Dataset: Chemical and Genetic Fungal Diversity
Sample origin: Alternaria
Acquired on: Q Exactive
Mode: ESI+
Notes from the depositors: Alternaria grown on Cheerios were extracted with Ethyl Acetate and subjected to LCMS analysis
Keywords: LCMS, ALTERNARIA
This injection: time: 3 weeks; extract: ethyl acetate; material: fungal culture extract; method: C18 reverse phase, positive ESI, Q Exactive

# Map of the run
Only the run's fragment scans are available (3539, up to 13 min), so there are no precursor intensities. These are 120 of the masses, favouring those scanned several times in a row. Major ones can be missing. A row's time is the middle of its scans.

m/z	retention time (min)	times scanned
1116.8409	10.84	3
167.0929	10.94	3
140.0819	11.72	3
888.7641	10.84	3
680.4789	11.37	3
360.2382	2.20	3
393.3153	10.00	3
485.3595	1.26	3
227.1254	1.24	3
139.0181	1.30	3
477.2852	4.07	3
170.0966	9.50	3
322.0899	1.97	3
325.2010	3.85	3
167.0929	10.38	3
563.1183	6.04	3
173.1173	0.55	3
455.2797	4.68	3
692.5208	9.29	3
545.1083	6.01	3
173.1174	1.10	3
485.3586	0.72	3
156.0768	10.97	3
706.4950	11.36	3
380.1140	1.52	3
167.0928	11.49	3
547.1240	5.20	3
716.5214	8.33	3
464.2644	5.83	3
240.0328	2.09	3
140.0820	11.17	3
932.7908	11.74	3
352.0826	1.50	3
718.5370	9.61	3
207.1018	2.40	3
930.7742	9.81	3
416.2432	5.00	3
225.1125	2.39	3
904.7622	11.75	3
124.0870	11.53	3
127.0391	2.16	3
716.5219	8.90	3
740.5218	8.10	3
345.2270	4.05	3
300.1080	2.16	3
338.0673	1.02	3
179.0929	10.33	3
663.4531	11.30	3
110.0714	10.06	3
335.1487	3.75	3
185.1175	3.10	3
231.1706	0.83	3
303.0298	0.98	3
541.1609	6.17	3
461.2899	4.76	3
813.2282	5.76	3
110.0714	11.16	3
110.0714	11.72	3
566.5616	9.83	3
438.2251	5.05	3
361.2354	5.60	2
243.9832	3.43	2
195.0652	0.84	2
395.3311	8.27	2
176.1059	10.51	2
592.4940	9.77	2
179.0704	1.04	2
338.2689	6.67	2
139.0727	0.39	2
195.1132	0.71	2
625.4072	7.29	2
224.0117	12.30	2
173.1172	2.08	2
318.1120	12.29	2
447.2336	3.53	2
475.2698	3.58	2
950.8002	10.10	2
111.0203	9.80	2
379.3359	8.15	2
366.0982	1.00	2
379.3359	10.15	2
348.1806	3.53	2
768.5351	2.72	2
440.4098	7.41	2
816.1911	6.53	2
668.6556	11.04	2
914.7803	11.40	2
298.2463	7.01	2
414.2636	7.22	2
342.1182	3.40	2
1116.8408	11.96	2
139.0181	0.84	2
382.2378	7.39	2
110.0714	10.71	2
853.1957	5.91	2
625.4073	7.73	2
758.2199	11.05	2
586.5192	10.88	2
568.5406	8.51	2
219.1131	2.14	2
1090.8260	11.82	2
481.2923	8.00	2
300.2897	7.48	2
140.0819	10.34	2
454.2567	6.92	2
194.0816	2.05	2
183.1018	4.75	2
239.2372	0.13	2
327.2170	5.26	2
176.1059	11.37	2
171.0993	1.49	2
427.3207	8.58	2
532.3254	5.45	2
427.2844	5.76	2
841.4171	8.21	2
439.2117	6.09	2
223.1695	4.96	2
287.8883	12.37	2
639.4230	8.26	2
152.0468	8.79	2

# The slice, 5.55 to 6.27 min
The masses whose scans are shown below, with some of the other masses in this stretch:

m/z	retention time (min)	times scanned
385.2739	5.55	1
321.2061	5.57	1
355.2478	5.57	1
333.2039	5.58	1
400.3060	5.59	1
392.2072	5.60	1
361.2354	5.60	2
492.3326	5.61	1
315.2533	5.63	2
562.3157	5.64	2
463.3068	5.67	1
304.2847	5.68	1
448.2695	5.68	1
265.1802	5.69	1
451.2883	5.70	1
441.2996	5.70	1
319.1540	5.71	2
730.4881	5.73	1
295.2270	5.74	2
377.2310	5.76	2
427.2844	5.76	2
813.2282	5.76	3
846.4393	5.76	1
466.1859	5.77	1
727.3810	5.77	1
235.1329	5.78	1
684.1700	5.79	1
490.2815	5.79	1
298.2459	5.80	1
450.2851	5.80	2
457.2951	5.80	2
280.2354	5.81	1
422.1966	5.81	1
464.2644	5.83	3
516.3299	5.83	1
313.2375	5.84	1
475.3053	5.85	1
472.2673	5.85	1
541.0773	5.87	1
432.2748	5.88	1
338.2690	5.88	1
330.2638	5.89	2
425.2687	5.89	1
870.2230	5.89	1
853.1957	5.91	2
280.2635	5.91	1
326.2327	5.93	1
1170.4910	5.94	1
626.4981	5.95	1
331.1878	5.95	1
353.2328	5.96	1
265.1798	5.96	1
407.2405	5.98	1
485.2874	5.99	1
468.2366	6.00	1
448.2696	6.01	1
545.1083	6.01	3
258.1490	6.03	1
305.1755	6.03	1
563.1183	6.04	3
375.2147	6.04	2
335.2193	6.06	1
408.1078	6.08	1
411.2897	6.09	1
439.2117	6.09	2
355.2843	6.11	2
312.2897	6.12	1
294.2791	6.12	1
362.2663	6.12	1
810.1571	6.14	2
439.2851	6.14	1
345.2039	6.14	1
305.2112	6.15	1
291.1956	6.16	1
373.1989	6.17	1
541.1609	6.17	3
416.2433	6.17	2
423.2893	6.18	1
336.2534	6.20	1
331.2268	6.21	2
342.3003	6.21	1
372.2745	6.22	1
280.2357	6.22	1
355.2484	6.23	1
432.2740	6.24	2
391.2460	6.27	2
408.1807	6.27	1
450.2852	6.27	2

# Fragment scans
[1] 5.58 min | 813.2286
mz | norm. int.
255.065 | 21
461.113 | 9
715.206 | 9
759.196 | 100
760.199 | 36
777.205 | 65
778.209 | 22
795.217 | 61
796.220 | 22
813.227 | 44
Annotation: Neutral losses: H2O to 795.217, 3 H2O to 759.196.

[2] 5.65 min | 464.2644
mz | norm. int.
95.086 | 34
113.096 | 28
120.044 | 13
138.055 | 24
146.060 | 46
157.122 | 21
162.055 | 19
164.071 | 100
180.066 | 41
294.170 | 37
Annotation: Composition C25H38NO7+; not identified further. Estimated probability 0.97.
Annotated peaks: 294.170: C16H24NO4+ | 180.066: C9H10NO3+ | 164.071: C9H10NO2+ | 162.055: C9H8NO2+ | 157.122: C9H17O2+ | 146.060: C9H8NO+ | 138.055: C7H8NO2+ | 120.044: C7H6NO+ | 113.096: C7H13O+ | 95.086: C7H11+

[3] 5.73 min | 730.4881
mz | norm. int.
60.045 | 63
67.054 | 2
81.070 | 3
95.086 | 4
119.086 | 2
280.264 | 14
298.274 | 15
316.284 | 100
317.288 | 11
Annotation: Tentative formulas, best first: C42H68NO9+ 0.51. If right, neutral C42H67NO9, [M+H]+. Under C42H68NO9+: fragment formulas: 316.284 C18H38NO3+, 298.274 C18H36NO2+, 280.264 C18H34NO+, 60.045 C2H6NO+.

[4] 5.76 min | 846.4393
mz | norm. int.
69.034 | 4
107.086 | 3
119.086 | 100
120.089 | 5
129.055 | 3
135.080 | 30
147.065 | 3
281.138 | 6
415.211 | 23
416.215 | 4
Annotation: Tentative composition C48H64NO12+. This ion alone may not settle the call. Estimated probability 0.61.
Annotated peaks: 415.211: C24H31O6+ | 281.138: C15H21O5+ | 135.080: C9H11O+ | 119.086: C9H11+

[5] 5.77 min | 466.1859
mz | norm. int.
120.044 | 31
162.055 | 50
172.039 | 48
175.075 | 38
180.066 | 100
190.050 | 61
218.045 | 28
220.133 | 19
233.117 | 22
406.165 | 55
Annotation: C26H28NO7+; most likely C26H27NO7 as [M+H]+. No structure assigned. Estimated probability 0.75.
Annotated peaks: 406.165: C24H24NO5+ | 233.117: C14H17O3+ | 220.133: C13H18NO2+ | 218.045: C11H8NO4+ | 190.050: C10H8NO3+ | 180.066: C9H10NO3+ | 175.075: C11H11O2+ | 172.039: C10H6NO2+ | 162.055: C9H8NO2+ | 120.044: C7H6NO+

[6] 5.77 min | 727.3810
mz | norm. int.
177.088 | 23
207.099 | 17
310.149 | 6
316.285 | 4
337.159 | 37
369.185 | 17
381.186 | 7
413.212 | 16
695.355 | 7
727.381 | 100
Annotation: Tentative composition C27H52N12NaO10+. Estimated probability 0.52.
Ranked candidates for C27H52N12O10 [M+Na]+: COCN(COC)c1nc(N(COC)COC)nc(N(COC)CN(COC)c2nc(N(COC)COC)nc(N(COC)COC)n2)n1, p=0.46 | other, p=0.54
Annotated peaks: 727.381: C27H52N12NaO10+ precursor | 695.355: C26H48N12NaO9+ | 316.285: C18H38NO3+ | 310.149: C11H21N5NaO4+

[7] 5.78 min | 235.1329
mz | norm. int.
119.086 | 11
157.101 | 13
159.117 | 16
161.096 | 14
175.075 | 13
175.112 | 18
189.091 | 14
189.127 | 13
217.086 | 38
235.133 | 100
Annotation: Composition C14H19O3+; not identified further. Estimated probability 0.99.
Annotated peaks: 235.133: C14H19O3+ precursor | 189.127: C13H17O+ | 189.091: C12H13O2+ | 175.112: C12H15O+ | 175.075: C11H11O2+ | 161.096: C11H13O+ | 159.117: C12H15+ | 157.101: C12H13+ | 119.086: C9H11+

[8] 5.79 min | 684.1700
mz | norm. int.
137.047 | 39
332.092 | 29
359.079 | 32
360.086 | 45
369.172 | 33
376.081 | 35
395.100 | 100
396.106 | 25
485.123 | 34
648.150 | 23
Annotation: Tentative formulas, best first: C36H30NO13+ 0.49. Neutral losses: 2 H2O to 648.150.

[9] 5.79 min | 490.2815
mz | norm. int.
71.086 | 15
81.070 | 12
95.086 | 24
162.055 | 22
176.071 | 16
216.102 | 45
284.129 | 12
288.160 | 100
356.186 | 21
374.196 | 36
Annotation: Tentative composition C27H40NO7+. This scan alone may not settle the call. Estimated probability 0.73.
Annotated peaks: 374.196: C21H28NO5+ | 356.186: C21H26NO4+ | 288.160: C17H22NO3+ | 284.129: C17H18NO3+ | 216.102: C13H14NO2+ | 176.071: C10H10NO2+ | 162.055: C9H8NO2+ | 95.086: C7H11+ | 81.070: C6H9+ | 71.086: C5H11+

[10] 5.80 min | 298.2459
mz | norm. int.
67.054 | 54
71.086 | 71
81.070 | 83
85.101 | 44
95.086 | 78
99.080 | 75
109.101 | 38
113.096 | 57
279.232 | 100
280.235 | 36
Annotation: Composition C18H33O3+; not identified further. What was isolated is the M+1 isotope of that ion. Estimated probability 0.97.

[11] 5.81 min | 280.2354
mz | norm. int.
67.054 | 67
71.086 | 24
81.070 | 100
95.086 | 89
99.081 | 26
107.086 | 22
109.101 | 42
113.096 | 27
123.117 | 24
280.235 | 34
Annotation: Composition C18H31O2+; not identified further. Estimated probability 0.93. Class: Fatty Acyls. What was isolated is the M+1 isotope of that ion.

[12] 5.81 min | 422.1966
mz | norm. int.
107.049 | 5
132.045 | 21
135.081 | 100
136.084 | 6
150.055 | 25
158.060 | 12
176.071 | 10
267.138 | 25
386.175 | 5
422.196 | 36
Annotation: Tentative composition C25H28NO5+. Estimated probability 0.57.
Annotated peaks: 422.196: C25H28NO5+ precursor | 386.175: C25H24NO3+ | 267.138: C18H19O2+ | 176.071: C10H10NO2+ | 158.060: C10H8NO+ | 150.055: C8H8NO2+ | 135.081: C9H11O+ | 132.045: C8H6NO+ | 107.049: C7H7O+

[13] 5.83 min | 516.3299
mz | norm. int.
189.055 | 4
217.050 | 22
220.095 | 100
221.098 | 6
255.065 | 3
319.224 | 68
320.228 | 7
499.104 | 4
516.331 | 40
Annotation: C28H47NNaO6+; most likely C28H47NO6 as [M+Na]+. No structure assigned. Estimated probability 0.80.
Annotated peaks: 516.331: C28H47NNaO6+ precursor | 319.224: C18H32NaO3+ | 220.095: C10H15NNaO3+ | 217.050: C12H9O4+ | 189.055: C11H9O3+

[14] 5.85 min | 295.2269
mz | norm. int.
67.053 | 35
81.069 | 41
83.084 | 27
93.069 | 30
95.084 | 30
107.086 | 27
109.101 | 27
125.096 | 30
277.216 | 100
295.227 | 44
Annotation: Composition C18H31O3+; not identified further. Estimated probability 0.98. Class: Fatty Acyls. This scan alone may not settle the call.
Annotated peaks: 295.227: C18H31O3+ precursor | 277.216: C18H29O2+ | 125.096: C8H13O+ | 109.101: C8H13+ | 107.086: C8H11+ | 67.053: C5H7+

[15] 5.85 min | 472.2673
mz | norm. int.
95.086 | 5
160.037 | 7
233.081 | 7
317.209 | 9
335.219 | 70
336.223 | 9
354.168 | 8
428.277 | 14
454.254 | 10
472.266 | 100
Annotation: C25H39NNaO6+; most likely C25H39NO6 as [M+Na]+. No structure assigned. Estimated probability 0.96.
Annotated peaks: 472.266: C25H39NNaO6+ precursor | 428.277: C24H39NNaO4+ | 354.168: C19H25NNaO4+ | 335.219: C18H32NaO4+ | 317.209: C18H30NaO3+ | 233.081: C13H13O4+ | 160.037: C7H7NNaO2+ | 95.086: C7H11+

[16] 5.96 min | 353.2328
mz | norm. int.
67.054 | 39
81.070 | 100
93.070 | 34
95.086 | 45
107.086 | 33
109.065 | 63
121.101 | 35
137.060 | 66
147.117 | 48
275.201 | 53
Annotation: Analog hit: FA 18:2;O3 | [M+H-H2O]+ | delta +42.0106 | +C2H2O. Ion formula C20H33O5+. The link is tentative.
Annotated peaks: 275.201: C18H27O2+ | 147.117: C11H15+ | 137.060: C8H9O2+ | 109.065: C7H9O+ | 107.086: C8H11+ | 95.086: C7H11+ | 93.070: C7H9+ | 81.070: C6H9+ | 67.054: C5H7+

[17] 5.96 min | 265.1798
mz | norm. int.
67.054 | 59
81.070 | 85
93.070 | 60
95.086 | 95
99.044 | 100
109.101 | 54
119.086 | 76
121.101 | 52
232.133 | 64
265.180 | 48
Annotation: Low-mass fragments fit 119.086 C9H11+, 109.101 C8H13+, 99.044 C5H7O2+, 95.086 C7H11+, 93.070 C7H9+, 81.070 C6H9+, 67.054 C5H7+.

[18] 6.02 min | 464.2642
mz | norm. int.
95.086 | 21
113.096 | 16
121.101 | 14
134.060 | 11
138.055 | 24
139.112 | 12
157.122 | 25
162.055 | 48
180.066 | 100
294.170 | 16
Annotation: Composition C25H38NO7+; not identified further. Estimated probability 0.97.
Annotated peaks: 294.170: C16H24NO4+ | 180.066: C9H10NO3+ | 162.055: C9H8NO2+ | 157.122: C9H17O2+ | 139.112: C9H15O+ | 138.055: C7H8NO2+ | 134.060: C8H8NO+ | 113.096: C7H13O+ | 95.086: C7H11+

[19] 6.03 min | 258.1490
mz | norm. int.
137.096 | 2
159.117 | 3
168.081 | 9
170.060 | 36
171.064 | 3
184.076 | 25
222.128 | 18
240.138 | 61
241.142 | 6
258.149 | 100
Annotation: Precursor ion composition C16H20NO2+; no structure assigned.
Annotated peaks: 258.149: C16H20NO2+ precursor | 240.138: C16H18NO+ | 222.128: C16H16N+ | 184.076: C12H10NO+ | 170.060: C11H8NO+ | 168.081: C12H10N+ | 159.117: C12H15+

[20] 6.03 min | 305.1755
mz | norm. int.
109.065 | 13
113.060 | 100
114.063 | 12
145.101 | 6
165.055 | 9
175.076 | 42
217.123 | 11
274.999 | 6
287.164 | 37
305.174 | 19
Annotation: Tentative composition C18H25O4+. Estimated probability 0.52.
Annotated peaks: 305.174: C18H25O4+ precursor | 287.164: C18H23O3+ | 217.123: C14H17O2+ | 175.076: C11H11O2+ | 165.055: C9H9O3+ | 145.101: C11H13+ | 113.060: C6H9O2+ | 109.065: C7H9O+

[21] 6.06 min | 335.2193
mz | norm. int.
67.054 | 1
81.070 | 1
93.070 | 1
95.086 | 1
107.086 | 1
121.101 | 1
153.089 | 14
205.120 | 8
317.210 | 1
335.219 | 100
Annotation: C18H32NaO4+; most likely C18H32O4 as [M+Na]+. No structure assigned. Estimated probability 0.95.
Ranked candidates for C18H32O4 [M+Na]+: 11-heptanoyloxyundec-9-enoic acid, CCCCCCC(=O)OCC=CCCCCCCCC(=O)O, p=0.13 | CCCCCCC(=O)OOC(=O)C1CC(C)CCC1C(C)C, p=0.04 | Peniciginseng B, CCCCCC(O)C1CC=CC(CCCCCCC(=O)O)O1, p=0.03 | other, p=0.80
Annotated peaks: 335.219: C18H32NaO4+ precursor | 317.210: C18H30NaO3+ | 205.120: C11H18NaO2+ | 153.089: C7H14NaO2+ | 107.086: C8H11+ | 95.086: C7H11+ | 93.070: C7H9+ | 81.070: C6H9+ | 67.054: C5H7+

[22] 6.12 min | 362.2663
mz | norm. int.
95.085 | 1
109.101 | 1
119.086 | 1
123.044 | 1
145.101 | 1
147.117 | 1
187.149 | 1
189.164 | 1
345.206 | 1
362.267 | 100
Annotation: Composition C20H37NNaO3+; not identified further. This ion alone may not settle the call. Estimated probability 0.94.
Annotated peaks: 362.267: C20H37NNaO3+ precursor | 189.164: C14H21+ | 187.149: C14H19+ | 147.117: C11H15+ | 145.101: C11H13+ | 123.044: C7H7O2+ | 119.086: C9H11+ | 109.101: C8H13+ | 95.085: C7H11+

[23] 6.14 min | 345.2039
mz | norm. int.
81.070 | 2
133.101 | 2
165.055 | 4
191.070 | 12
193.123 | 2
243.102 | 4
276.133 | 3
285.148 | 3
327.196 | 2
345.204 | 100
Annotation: Composition C19H30NaO4+; not identified further. This ion alone may not settle the call. Estimated probability 0.95.
Annotated peaks: 345.204: C19H30NaO4+ precursor | 276.133: C14H21NaO4+• | 193.123: C12H17O2+ | 191.070: C11H11O3+ | 165.055: C9H9O3+ | 133.101: C10H13+ | 81.070: C6H9+

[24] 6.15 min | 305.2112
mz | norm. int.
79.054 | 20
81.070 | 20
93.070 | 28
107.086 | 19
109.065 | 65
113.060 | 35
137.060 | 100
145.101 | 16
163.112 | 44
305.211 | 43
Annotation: Composition C19H29O3+; not identified further. Estimated probability 1.00.
Annotated peaks: 305.211: C19H29O3+ precursor | 163.112: C11H15O+ | 145.101: C11H13+ | 137.060: C8H9O2+ | 113.060: C6H9O2+ | 109.065: C7H9O+ | 107.086: C8H11+ | 93.070: C7H9+ | 81.070: C6H9+ | 79.054: C6H7+

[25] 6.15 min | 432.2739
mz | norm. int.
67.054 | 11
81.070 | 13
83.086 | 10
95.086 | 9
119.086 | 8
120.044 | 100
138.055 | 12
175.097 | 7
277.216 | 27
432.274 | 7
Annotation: Composition C25H38NO5+; not identified further. Estimated probability 0.99.
Annotated peaks: 432.274: C25H38NO5+ precursor | 277.216: C18H29O2+ | 175.097: C8H15O4+ | 138.055: C7H8NO2+ | 120.044: C7H6NO+ | 119.086: C9H11+ | 95.086: C7H11+ | 83.086: C6H11+ | 81.070: C6H9+ | 67.054: C5H7+

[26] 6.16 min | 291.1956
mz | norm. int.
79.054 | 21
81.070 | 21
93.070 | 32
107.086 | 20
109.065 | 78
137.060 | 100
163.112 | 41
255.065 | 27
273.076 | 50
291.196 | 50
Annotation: Composition C18H27O3+; not identified further. Estimated probability 1.00.
Annotated peaks: 291.196: C18H27O3+ precursor | 163.112: C11H15O+ | 137.060: C8H9O2+ | 109.065: C7H9O+ | 107.086: C8H11+ | 93.070: C7H9+ | 81.070: C6H9+ | 79.054: C6H7+

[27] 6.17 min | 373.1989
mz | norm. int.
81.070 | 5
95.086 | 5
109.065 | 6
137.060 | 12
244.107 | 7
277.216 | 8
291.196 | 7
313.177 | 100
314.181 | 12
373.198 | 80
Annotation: C20H30NaO5+; most likely C20H30O5 as [M+Na]+. No structure assigned. Estimated probability 0.97.
Annotated peaks: 373.198: C20H30NaO5+ precursor | 313.177: C18H26NaO3+ | 291.196: C18H27O3+ | 277.216: C18H29O2+ | 137.060: C8H9O2+ | 109.065: C7H9O+ | 95.086: C7H11+ | 81.070: C6H9+

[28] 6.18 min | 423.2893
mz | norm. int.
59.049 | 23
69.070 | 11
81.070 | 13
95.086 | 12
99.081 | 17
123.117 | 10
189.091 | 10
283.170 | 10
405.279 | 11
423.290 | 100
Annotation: Tentative composition C28H39O3+. Estimated probability 0.83.
Annotated peaks: 423.290: C28H39O3+ precursor | 405.279: C28H37O2+ | 283.170: C19H23O2+ | 189.091: C12H13O2+ | 123.117: C9H15+ | 99.081: C6H11O+ | 95.086: C7H11+ | 81.070: C6H9+ | 69.070: C5H9+ | 59.049: C3H7O+

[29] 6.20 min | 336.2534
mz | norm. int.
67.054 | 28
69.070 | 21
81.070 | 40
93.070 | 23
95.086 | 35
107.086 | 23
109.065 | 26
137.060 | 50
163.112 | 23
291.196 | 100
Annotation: Composition C20H34NO3+; not identified further. Estimated probability 1.00.
Annotated peaks: 291.196: C18H27O3+ | 163.112: C11H15O+ | 137.060: C8H9O2+ | 109.065: C7H9O+ | 107.086: C8H11+ | 95.086: C7H11+ | 93.070: C7H9+ | 81.070: C6H9+ | 69.070: C5H9+ | 67.054: C5H7+

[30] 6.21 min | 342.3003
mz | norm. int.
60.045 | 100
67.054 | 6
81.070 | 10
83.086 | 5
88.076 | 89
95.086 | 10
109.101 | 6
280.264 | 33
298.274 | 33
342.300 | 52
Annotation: Tentative composition C20H40NO3+. Estimated probability 0.81.
Annotated peaks: 342.300: C20H40NO3+ precursor | 298.274: C18H36NO2+ | 280.264: C18H34NO+ | 109.101: C8H13+ | 95.086: C7H11+ | 88.076: C4H10NO+ | 83.086: C6H11+ | 81.070: C6H9+ | 67.054: C5H7+ | 60.045: C2H6NO+

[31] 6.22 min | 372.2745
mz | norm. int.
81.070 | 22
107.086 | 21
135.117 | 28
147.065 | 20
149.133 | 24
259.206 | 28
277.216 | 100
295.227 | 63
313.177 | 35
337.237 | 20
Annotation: C20H38NO5+; most likely C20H34O5 as [M+NH4]+. No structure assigned. Estimated probability 0.98.
Annotated peaks: 337.237: C20H33O4+ | 295.227: C18H31O3+ | 277.216: C18H29O2+ | 259.206: C18H27O+ | 149.133: C11H17+ | 147.065: C6H11O4+ | 135.117: C10H15+ | 107.086: C8H11+ | 81.070: C6H9+

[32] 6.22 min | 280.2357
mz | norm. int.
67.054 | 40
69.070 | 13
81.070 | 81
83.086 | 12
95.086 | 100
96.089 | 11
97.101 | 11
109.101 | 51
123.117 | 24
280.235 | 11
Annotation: Tentative composition C18H31O2+. What was isolated is the M+1 isotope of that ion. Estimated probability 0.85.

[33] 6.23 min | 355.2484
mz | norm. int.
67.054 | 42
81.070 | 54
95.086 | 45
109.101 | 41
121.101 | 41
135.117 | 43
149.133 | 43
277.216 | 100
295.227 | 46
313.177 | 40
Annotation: Appears at about the same time as scan 31, and the two masses fit one molecule, C20H34O5, as [M+NH4]+ there and [M+H]+ here. So this ion is probably C20H35O5+.
Annotated peaks: 295.227: C18H31O3+ | 277.216: C18H29O2+ | 149.133: C11H17+ | 135.117: C10H15+ | 109.101: C8H13+ | 95.086: C7H11+ | 81.070: C6H9+ | 67.054: C5H7+

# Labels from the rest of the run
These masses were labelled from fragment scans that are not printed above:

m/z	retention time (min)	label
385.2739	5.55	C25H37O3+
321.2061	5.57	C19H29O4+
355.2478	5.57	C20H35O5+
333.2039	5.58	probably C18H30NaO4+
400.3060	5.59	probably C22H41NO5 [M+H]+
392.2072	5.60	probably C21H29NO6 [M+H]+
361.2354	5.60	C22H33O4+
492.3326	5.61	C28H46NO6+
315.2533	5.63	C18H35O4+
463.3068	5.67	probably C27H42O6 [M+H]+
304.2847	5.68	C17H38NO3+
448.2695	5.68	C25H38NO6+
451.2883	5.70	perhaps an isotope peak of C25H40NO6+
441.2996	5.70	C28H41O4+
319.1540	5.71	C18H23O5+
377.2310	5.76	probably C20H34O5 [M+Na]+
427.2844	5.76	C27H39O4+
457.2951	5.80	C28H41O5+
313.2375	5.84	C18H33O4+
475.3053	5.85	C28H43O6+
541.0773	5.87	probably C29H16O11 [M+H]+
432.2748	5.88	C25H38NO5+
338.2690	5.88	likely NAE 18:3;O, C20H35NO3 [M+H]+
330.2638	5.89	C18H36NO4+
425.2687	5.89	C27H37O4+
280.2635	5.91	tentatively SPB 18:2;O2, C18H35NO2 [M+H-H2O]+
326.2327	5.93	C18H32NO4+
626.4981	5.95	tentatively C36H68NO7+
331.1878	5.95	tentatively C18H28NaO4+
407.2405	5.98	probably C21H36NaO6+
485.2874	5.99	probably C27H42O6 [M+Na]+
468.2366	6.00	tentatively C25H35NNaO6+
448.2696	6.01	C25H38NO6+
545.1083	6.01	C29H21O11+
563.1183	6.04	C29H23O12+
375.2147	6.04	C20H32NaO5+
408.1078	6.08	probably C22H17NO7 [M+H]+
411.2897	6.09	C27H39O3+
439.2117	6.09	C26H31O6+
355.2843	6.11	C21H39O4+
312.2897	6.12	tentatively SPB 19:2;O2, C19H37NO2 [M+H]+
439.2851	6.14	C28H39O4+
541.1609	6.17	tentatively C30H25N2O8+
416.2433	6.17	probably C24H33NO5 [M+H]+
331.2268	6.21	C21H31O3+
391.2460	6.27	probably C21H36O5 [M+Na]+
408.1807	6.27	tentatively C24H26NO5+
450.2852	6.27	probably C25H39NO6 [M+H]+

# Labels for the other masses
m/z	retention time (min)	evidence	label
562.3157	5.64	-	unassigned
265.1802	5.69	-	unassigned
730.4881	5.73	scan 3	unassigned
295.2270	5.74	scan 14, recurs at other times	probably C18H31O3+ (perhaps background, or a peak's tail)
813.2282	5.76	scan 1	unassigned
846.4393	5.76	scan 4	tentatively C48H64NO12+
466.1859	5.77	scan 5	probably C26H27NO7 [M+H]+
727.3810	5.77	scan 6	tentatively C27H52N12NaO10+
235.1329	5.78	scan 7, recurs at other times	C14H19O3+ (perhaps background, or a peak's tail)
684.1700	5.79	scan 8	unassigned
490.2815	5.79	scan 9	tentatively C27H40NO7+
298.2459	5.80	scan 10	perhaps an isotope peak of C18H33O3+
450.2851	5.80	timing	probably [M+H]+ of the molecule that gives 472.2673 (C25H39NO6)
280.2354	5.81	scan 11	perhaps an isotope peak of C18H31O2+
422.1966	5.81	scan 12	tentatively C25H28NO5+
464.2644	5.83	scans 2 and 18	C25H38NO7+
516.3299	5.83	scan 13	probably C28H47NO6 [M+Na]+
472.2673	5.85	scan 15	probably C25H39NO6 [M+Na]+
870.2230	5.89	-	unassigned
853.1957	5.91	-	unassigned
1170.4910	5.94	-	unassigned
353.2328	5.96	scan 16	C20H33O5+
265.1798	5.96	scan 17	unassigned
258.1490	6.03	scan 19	C16H20NO2+
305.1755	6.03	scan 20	tentatively C18H25O4+
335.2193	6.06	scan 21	probably C18H32O4 [M+Na]+
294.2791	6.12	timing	probably [M+H-H2O]+ of the molecule that gives 312.2897 (tentatively SPB 19:2;O2)
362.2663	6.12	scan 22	probably C20H37NNaO3+
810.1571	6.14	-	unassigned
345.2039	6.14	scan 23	probably C19H30NaO4+
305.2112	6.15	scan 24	C19H29O3+
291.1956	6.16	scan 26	C18H27O3+
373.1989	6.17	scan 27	probably C20H30O5 [M+Na]+
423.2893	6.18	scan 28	tentatively C28H39O3+
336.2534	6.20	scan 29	C20H34NO3+
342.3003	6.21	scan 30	tentatively C20H40NO3+
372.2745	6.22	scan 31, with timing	probably [M+NH4]+ of the molecule that gives 355.2484 (C20H34O5)
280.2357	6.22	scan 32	perhaps an isotope peak of C18H31O2+
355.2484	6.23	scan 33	probably C20H34O5 [M+H]+
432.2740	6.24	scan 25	C25H38NO5+

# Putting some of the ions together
- At 5.85 min, 2 masses probably come from one molecule, C25H39NO6: 472.2673 [M+Na]+ and 450.2851 [M+H]+.
- At 6.12 min, 2 masses probably come from one molecule, tentatively SPB 19:2;O2 (C19H37NO2): 312.2897 [M+H]+ and 294.2791 [M+H-H2O]+.
- At 6.23 min, 2 masses probably come from one molecule, C20H34O5: 355.2484 [M+H]+ and 372.2745 [M+NH4]+.